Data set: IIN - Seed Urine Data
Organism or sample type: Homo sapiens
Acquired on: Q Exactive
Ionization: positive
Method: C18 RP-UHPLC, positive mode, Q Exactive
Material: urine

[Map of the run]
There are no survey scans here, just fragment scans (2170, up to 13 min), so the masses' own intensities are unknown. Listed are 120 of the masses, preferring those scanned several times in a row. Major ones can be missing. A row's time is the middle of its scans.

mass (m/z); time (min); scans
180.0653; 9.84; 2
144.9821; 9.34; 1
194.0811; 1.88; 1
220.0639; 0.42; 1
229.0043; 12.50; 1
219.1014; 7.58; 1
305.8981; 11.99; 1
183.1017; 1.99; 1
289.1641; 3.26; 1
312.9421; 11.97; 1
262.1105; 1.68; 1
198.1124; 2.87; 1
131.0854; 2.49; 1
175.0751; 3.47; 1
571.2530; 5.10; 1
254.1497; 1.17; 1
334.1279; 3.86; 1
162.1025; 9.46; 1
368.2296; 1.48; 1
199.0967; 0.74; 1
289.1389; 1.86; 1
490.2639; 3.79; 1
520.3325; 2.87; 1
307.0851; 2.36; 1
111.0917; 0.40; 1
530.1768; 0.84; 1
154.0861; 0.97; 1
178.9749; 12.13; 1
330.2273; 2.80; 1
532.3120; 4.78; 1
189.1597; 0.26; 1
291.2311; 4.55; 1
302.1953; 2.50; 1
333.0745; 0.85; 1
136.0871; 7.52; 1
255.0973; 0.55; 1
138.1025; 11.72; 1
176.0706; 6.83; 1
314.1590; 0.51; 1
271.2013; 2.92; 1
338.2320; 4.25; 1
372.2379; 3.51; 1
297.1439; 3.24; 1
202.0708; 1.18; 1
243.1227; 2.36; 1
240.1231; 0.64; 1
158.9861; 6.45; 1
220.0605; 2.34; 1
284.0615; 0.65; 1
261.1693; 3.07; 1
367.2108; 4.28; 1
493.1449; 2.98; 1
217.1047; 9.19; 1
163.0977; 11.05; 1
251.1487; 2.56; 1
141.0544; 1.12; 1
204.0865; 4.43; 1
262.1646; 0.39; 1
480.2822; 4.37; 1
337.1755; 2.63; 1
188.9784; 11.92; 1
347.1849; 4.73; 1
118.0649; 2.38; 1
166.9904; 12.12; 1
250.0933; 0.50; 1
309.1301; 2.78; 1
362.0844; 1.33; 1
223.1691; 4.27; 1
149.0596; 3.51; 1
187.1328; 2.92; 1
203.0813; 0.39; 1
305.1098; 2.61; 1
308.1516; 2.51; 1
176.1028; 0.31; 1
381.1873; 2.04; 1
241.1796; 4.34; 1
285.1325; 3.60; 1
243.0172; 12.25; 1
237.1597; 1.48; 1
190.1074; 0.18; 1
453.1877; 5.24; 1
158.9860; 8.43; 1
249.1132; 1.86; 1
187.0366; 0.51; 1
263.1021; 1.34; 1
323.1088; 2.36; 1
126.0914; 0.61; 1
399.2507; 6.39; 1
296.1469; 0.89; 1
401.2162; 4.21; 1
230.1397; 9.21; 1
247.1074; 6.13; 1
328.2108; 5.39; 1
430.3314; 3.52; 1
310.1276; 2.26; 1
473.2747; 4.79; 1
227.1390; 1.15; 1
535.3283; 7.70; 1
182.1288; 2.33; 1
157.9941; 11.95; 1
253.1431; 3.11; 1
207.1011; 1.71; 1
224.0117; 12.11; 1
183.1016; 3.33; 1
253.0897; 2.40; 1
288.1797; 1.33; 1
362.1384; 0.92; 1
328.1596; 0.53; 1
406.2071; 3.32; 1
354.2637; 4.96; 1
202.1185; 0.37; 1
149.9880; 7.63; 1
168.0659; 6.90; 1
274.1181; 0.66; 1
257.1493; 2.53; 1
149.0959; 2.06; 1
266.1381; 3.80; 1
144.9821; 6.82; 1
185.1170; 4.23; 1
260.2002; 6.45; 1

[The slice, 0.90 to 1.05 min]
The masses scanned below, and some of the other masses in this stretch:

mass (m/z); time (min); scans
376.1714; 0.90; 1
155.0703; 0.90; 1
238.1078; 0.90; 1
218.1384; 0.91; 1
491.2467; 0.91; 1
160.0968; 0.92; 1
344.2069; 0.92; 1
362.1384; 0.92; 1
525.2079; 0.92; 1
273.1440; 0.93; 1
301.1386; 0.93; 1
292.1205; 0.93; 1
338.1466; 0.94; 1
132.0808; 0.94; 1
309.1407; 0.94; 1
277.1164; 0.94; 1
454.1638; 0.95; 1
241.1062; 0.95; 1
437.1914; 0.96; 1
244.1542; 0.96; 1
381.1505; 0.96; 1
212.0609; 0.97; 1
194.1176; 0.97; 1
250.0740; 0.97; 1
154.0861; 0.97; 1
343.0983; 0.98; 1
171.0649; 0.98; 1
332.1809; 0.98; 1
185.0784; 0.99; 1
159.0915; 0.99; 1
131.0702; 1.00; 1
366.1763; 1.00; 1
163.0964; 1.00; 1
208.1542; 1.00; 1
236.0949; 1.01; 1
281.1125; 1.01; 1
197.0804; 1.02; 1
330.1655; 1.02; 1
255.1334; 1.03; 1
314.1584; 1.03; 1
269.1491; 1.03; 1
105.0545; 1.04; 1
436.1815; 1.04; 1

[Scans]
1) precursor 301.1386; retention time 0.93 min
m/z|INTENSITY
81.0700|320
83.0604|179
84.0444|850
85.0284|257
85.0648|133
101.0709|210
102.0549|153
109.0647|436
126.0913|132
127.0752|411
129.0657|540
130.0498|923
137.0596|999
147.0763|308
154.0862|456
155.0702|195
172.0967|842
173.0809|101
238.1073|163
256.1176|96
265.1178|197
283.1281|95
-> Likely formula C13H20N2O6 ([M+H]+, ion C13H21N2O6+). Confidence 0.94.

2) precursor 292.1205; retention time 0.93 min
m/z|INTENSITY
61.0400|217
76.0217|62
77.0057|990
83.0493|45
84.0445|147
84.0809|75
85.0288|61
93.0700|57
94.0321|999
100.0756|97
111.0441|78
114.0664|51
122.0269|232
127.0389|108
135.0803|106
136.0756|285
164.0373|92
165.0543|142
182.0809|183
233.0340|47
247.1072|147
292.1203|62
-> Fragments with one fitting formula: 111.0441 C6H7O2+, 93.0700 C7H9+, 85.0288 C4H5O2+, 84.0809 C5H10N+, 84.0445 C4H6NO+. Formula candidates: C12H22NO5S+ 0.22.

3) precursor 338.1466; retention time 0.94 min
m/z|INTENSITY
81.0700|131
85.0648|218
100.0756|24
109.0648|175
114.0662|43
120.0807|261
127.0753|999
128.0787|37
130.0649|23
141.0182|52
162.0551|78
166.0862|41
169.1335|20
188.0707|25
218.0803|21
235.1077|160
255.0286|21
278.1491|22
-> Fragment formulas: 127.0753 C7H11O2+, 85.0648 C5H9O+. The ion is C13H24NO9+. Confidence 0.95.

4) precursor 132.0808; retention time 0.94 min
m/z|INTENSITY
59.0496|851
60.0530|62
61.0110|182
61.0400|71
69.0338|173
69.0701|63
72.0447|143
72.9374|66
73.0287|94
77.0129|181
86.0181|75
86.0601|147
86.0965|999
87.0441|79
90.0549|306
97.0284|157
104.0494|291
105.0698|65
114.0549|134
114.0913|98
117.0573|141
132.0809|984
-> Neutral losses: C2H4 to 104.0494. Assigned ions: 105.0698 C8H9+, 104.0494 C7H6N+. Tentative composition C9H10N+. Much of the strong signal is not assigned to this ion.

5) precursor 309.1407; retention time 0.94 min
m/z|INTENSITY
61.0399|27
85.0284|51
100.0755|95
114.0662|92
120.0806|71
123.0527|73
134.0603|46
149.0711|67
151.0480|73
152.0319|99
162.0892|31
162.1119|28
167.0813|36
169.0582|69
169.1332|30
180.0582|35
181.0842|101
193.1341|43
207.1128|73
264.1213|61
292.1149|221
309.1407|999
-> Neutral losses: NH3 to 292.1149. Fragments: 292.1149 C13H19NNaO5+, 181.0842 C8H14NaO3+, 152.0319 C5H7NNaO3+, 151.0480 C5H8N2NaO2+, 123.0527 C4H8N2NaO+, 100.0755 C5H10NO+. Likely formula C13H22N2O5 ([M+Na]+, ion C13H22N2NaO5+). Confidence 0.76.

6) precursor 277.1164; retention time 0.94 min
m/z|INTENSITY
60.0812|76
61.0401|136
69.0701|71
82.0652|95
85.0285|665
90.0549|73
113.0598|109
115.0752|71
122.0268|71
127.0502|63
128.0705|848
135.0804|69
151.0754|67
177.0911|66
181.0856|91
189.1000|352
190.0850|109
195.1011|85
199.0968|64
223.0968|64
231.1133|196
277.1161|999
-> Assigned product ions: 189.1000 C9H14N2NaO+, 128.0705 C6H10NO2+, 113.0598 C6H9O2+, 85.0285 C4H5O2+. Tentative composition C12H18N2NaO4+. Confidence 0.56.

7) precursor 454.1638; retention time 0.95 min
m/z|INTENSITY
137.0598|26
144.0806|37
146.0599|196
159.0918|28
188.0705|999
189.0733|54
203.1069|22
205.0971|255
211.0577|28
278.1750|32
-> Formula candidates: C20H28N3O7S+ 0.57. Top candidate: [M+H]+ of C20H27N3O7S. Assuming C20H28N3O7S+: assigned ions: 205.0971 C11H13N2O2+, 188.0705 C11H10NO2+, 146.0599 C9H8NO+.

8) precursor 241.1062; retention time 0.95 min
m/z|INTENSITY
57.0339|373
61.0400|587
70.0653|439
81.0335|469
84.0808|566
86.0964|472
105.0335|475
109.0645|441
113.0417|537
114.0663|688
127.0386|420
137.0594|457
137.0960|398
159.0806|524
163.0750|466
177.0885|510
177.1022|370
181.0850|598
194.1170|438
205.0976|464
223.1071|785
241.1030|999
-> Neutral losses: C2H4O2 to 181.0850, C5H8O4 to 109.0645. Fragments with one fitting formula: 86.0964 C5H12N+, 84.0808 C5H10N+, 81.0335 C5H5O+, 70.0653 C4H8N+, 57.0339 C3H5O+.

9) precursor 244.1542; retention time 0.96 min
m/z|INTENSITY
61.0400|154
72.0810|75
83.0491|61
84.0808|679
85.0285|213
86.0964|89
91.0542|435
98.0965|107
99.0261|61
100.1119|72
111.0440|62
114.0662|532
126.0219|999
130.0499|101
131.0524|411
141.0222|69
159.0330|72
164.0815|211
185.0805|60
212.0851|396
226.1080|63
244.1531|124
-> Neutral losses: C6H10O4 to 98.0965. The ion is C12H22NO4+. This scan alone may not settle the call.

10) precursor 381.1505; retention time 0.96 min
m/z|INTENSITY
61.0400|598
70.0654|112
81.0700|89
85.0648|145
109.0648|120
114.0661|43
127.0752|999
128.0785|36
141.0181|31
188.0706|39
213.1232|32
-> Fragments with one fitting formula: 85.0648 C5H9O+, 81.0700 C6H9+, 70.0654 C4H8N+.

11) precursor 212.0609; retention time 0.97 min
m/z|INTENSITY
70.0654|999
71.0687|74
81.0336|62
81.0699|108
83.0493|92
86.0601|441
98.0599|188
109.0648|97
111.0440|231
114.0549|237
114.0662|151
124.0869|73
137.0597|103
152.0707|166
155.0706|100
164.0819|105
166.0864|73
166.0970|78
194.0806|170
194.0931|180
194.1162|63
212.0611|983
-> Fragments with one fitting formula: 152.0707 C8H10NO2+, 70.0654 C4H8N+.

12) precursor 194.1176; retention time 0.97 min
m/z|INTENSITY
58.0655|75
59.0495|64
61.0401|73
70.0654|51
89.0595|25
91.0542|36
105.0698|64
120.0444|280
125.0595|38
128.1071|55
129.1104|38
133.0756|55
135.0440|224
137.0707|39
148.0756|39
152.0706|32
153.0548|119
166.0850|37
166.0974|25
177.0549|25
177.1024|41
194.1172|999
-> Assigned product ions: 135.0440 C8H7O2+, 120.0444 C7H6NO+, 105.0698 C8H9+, 58.0655 C3H8N+. Likely formula C11H15NO2 ([M+H]+, ion C11H16NO2+). Confidence 0.91.
Chance of each structure for C11H15NO2 [M+H]+:
- 3,4-Methylenedioxy-N-methylamphetamine (MDMA), CNC(C)Cc1ccc2c(c1)OCO2 (11%)
- not listed (89%)

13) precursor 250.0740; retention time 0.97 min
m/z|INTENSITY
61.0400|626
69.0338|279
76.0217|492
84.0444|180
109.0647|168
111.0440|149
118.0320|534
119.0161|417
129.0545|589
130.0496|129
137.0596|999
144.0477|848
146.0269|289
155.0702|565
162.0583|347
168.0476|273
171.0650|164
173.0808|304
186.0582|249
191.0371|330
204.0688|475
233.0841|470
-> Fragments: 155.0702 C8H11O3+, 144.0477 C6H10NOS+, 137.0596 C8H9O2+, 129.0545 C6H9O3+, 118.0320 C4H8NOS+, 76.0217 C2H6NS+. Likely formula C9H15NO5S ([M+H]+, ion C9H16NO5S+). Confidence 0.99. Likely class: Carboxylic acids and derivatives.
Chance of each structure for C9H15NO5S [M+H]+:
- CC(=O)NC(CSCC(C)C(=O)O)C(=O)O (16%)
- 3-[(2R)-2-acetamido-2-carboxyethyl]sulfanylbutanoic acid, CC(=O)NC(CSC(C)CC(=O)O)C(=O)O (10%)
- not listed (74%)

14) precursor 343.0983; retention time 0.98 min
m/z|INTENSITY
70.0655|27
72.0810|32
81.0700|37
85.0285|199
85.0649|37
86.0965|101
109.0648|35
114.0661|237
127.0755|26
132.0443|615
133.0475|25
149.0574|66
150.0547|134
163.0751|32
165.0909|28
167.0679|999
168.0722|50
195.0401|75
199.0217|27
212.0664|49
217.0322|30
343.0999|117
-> Fragments with one fitting formula: 114.0661 C4H8N3O+, 86.0965 C5H12N+, 85.0285 C4H5O2+.

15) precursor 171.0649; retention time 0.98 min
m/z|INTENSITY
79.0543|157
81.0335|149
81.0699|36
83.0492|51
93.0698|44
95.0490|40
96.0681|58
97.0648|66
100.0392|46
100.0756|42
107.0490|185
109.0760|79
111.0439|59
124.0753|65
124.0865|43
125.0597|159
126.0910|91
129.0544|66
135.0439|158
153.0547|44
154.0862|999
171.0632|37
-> Neutral losses: 2 H2O to 135.0439, CH2O2 to 125.0597, CH2O2 + H2O to 107.0490. The ion is C8H11O4+. Much of the strong signal is not assigned to this ion.

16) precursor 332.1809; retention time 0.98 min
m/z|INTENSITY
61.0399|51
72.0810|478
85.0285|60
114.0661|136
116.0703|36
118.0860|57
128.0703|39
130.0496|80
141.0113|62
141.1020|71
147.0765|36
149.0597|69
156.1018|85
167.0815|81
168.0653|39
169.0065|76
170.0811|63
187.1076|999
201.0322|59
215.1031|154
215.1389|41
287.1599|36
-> Fragment formulas: 215.1031 C9H15N2O4+, 187.1076 C8H15N2O3+, 167.0815 C8H11N2O2+, 156.1018 C8H14NO2+, 114.0661 C4H8N3O+, 72.0810 C4H10N+. Tentatively Asp-Val-Val, CC(C)C(NC(=O)C(NC(=O)C(N)CC(=O)O)C(C)C)C(=O)O or a related isomer (C14H25N3O6, [M+H]+). Confidence 0.51.
Chance of each structure for C14H25N3O6 [M+H]+:
- Asp-Val-Val, CC(C)C(NC(=O)C(NC(=O)C(N)CC(=O)O)C(C)C)C(=O)O (15%)
- Val-Asp-Val, CC(C)C(N)C(=O)NC(CC(=O)O)C(=O)NC(C(=O)O)C(C)C (3%)
- not listed (82%)

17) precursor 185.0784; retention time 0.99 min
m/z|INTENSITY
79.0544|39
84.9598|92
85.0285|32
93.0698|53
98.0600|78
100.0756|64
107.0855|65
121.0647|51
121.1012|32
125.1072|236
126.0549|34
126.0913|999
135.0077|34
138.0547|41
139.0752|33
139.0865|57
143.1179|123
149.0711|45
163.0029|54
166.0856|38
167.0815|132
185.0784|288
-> The ion is C7H14NaO4+. This ion alone may not settle the call. Much of the strong signal is not assigned to this ion.

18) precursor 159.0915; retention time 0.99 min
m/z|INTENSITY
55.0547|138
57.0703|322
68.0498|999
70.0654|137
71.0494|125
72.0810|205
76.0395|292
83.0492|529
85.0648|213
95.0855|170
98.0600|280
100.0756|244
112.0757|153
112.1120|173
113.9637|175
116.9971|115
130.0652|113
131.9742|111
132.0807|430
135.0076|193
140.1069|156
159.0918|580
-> Neutral losses: HCN to 132.0807. Fragment formulas: 132.0807 C9H10N+, 70.0654 C4H8N+, 68.0498 C4H6N+, 55.0547 C4H7+. Tentative composition C10H11N2+.

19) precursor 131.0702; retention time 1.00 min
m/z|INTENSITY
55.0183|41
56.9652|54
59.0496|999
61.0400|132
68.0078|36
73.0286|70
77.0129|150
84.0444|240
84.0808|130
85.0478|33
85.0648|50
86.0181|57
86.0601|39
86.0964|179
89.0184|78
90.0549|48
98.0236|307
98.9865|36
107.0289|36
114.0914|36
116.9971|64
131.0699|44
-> Fragments with one fitting formula: 84.0444 C4H6NO+, 73.0286 C3H5O2+, 59.0496 C3H7O+.

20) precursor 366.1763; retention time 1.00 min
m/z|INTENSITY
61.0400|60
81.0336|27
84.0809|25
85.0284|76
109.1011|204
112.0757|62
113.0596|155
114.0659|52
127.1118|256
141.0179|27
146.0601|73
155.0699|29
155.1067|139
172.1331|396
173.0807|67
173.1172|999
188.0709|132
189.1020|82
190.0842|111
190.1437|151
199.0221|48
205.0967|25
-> Neutral losses: C6H8O6 to 190.1437. Fragments with one fitting formula: 155.1067 C9H15O2+, 127.1118 C8H15O+, 112.0757 C6H10NO+, 109.1011 C8H13+, 85.0284 C4H5O2+.

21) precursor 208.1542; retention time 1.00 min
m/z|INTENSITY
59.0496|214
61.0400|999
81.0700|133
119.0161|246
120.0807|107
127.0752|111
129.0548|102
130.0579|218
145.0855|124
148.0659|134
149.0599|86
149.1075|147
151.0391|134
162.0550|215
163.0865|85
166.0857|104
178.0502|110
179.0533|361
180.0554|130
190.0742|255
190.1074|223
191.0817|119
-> Fragments with one fitting formula: 149.1075 C9H13N2+, 59.0496 C3H7O+.

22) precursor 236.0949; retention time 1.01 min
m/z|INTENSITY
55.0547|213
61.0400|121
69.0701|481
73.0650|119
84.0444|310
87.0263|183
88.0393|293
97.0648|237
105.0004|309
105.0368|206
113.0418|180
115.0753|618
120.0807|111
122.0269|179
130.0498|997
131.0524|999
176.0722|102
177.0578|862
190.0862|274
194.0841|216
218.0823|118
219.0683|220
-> Assigned product ions: 177.0578 C7H13O3S+, 131.0524 C6H11OS+, 130.0498 C5H8NO3+, 115.0753 C6H11O2+. Likely formula C9H17NO4S ([M+H]+, ion C9H18NO4S+). Confidence 0.96.
Chance of each structure for C9H17NO4S [M+H]+:
- 2-acetamido-3-(4-hydroxybutan-2-ylsulfanyl)propanoic acid, CC(=O)NC(CSC(C)CCO)C(=O)O (12%)
- CC(=O)NC(CSCC(C)CO)C(=O)O (5%)
- not listed (83%)

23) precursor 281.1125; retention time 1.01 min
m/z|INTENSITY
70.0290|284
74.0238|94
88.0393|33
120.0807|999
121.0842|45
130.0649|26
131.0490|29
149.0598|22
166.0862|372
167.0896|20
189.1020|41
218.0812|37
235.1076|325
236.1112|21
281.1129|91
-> Neutral losses: CH2O2 to 235.1076. Fragments: 235.1076 C12H15N2O3+, 189.1020 C11H13N2O+, 166.0862 C9H12NO2+, 120.0807 C8H10N+, 74.0238 C2H4NO2+, 70.0290 C3H4NO+. [M+H]+ of C13H16N2O5; best candidate, uncertain: beta-aspartyl-phenylalanine, NC(CC(=O)NC(Cc1ccccc1)C(=O)O)C(=O)O. Confidence 0.62.
Chance of each structure for C13H16N2O5 [M+H]+:
- beta-aspartyl-phenylalanine, NC(CC(=O)NC(Cc1ccccc1)C(=O)O)C(=O)O (62%)
- Asp-Phe, NC(CC(=O)O)C(=O)NC(Cc1ccccc1)C(=O)O (5%)
- not listed (33%)

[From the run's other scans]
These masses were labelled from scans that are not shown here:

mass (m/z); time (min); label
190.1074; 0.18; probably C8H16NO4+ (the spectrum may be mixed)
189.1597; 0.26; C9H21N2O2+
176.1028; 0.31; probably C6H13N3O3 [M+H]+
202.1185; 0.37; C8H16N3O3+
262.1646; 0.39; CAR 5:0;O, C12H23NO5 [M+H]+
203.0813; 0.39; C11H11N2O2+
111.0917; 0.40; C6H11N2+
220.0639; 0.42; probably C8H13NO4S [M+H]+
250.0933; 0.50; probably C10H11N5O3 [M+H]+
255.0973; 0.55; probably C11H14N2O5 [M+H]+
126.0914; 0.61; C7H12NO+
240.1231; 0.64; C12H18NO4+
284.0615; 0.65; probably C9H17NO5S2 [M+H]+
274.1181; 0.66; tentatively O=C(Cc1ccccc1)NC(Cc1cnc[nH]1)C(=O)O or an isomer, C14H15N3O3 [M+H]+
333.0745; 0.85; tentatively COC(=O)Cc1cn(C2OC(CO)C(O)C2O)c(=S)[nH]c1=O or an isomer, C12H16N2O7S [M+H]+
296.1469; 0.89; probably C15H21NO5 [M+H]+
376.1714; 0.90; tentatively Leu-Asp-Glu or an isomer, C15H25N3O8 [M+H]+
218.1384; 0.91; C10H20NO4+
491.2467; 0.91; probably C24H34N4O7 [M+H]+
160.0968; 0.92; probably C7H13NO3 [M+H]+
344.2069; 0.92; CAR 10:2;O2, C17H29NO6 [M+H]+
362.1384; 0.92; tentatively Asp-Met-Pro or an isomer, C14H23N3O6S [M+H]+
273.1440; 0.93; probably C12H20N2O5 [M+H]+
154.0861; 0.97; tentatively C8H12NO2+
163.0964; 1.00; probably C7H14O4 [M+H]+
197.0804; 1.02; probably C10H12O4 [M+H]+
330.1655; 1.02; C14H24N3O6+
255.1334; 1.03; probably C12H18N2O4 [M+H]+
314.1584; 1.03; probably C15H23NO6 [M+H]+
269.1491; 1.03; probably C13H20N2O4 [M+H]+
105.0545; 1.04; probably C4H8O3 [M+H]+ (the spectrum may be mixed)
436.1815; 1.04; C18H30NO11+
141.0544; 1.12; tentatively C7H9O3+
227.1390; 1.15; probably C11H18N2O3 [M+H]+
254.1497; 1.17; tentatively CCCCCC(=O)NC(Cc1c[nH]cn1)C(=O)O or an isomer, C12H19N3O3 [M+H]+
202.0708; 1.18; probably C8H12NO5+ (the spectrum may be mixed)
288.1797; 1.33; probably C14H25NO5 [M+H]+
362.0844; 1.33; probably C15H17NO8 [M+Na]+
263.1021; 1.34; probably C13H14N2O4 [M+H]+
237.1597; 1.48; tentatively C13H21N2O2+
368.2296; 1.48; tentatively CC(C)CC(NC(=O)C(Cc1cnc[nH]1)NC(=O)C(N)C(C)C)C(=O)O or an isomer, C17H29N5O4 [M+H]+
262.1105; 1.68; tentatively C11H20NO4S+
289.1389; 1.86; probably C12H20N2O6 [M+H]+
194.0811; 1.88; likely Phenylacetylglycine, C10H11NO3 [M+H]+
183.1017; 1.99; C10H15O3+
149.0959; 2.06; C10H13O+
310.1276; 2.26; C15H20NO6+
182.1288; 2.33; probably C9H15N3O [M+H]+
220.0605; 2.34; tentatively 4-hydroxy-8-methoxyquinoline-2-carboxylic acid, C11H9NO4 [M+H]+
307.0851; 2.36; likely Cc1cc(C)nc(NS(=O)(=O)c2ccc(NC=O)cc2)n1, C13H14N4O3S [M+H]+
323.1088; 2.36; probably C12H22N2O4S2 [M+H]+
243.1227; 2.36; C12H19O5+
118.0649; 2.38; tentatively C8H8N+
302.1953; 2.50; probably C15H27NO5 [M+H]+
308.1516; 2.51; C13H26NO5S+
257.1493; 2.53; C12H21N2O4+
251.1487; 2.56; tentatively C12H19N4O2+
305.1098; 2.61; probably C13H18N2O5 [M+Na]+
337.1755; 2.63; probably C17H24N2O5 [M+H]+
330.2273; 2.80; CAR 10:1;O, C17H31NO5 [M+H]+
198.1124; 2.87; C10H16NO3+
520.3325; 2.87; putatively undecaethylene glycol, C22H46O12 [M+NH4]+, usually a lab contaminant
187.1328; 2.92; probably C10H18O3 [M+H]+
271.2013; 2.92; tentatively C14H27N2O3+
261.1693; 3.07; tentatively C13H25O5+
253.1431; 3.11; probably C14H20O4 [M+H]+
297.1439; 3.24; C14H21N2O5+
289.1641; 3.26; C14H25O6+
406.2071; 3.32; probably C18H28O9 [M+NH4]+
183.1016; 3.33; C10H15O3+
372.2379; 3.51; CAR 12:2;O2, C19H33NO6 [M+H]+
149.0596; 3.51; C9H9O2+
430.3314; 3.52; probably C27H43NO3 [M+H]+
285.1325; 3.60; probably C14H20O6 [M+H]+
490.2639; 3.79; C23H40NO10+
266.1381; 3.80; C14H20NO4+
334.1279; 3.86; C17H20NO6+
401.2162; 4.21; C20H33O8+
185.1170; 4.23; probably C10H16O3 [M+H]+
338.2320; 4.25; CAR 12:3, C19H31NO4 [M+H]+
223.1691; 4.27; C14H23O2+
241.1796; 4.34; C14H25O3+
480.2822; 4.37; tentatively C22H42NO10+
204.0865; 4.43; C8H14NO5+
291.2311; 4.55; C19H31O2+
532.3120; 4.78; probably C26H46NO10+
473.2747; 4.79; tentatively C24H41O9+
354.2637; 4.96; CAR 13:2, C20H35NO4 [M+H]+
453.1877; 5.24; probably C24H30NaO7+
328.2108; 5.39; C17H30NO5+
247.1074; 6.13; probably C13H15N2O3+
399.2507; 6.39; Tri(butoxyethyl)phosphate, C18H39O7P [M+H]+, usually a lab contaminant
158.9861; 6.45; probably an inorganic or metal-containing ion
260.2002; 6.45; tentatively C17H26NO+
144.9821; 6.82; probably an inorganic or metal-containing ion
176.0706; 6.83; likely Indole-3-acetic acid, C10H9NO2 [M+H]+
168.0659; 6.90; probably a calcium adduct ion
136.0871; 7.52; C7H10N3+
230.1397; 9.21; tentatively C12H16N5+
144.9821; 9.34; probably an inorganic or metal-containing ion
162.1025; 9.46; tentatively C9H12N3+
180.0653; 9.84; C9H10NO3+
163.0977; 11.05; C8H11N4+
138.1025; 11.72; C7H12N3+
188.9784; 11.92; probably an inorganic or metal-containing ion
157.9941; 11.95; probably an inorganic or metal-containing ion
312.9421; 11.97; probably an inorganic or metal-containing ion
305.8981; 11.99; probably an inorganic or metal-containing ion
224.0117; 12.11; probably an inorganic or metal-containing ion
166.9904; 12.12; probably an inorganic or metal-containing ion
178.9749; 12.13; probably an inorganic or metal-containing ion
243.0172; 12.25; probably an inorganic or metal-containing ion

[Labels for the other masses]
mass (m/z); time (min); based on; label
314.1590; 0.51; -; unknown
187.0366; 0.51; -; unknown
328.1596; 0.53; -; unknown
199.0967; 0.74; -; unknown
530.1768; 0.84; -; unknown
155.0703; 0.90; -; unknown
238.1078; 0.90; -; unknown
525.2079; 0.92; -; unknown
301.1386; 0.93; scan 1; probably C13H20N2O6 [M+H]+
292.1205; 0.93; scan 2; unknown
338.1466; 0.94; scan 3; C13H24NO9+
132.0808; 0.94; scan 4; tentatively C9H10N+ (the spectrum may be mixed)
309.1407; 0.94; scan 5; probably C13H22N2O5 [M+Na]+
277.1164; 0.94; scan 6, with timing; probably [M+Na]+ of the molecule that gives 255.1334 (C12H18N2O4)
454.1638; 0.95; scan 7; unknown
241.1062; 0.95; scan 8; unknown
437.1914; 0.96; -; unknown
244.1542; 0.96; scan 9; probably C12H22NO4+
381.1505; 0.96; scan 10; unknown
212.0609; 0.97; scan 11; unknown
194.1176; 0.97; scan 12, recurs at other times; probably C11H15NO2 [M+H]+ (perhaps background, or a peak's tail)
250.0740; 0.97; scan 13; probably C9H15NO5S [M+H]+
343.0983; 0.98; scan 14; unknown
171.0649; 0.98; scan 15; probably C8H11O4+ (the spectrum may be mixed)
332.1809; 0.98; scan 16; tentatively Asp-Val-Val or an isomer, C14H25N3O6 [M+H]+
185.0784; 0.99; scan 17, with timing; probably [M+Na]+ of the molecule that gives 163.0964 (C7H14O4)
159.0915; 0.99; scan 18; tentatively C10H11N2+
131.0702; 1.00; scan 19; unknown
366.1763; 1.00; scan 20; unknown
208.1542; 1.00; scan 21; unknown
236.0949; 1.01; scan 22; probably C9H17NO4S [M+H]+
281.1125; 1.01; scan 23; tentatively beta-aspartyl-phenylalanine, C13H16N2O5 [M+H]+
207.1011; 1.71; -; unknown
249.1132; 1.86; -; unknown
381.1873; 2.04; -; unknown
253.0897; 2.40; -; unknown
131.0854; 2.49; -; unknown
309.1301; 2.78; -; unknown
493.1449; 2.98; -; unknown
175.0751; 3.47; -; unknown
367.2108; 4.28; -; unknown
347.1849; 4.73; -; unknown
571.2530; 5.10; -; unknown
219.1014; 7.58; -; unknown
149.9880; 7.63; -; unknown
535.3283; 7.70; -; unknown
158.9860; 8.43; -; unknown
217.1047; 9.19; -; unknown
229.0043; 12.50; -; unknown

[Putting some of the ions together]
- At 1.00 min, 2 masses probably come from one molecule, C7H14O4: 163.0964 [M+H]+ and 185.0784 [M+Na]+.
- At 1.03 min, 2 masses probably come from one molecule, C12H18N2O4: 255.1334 [M+H]+ and 277.1164 [M+Na]+.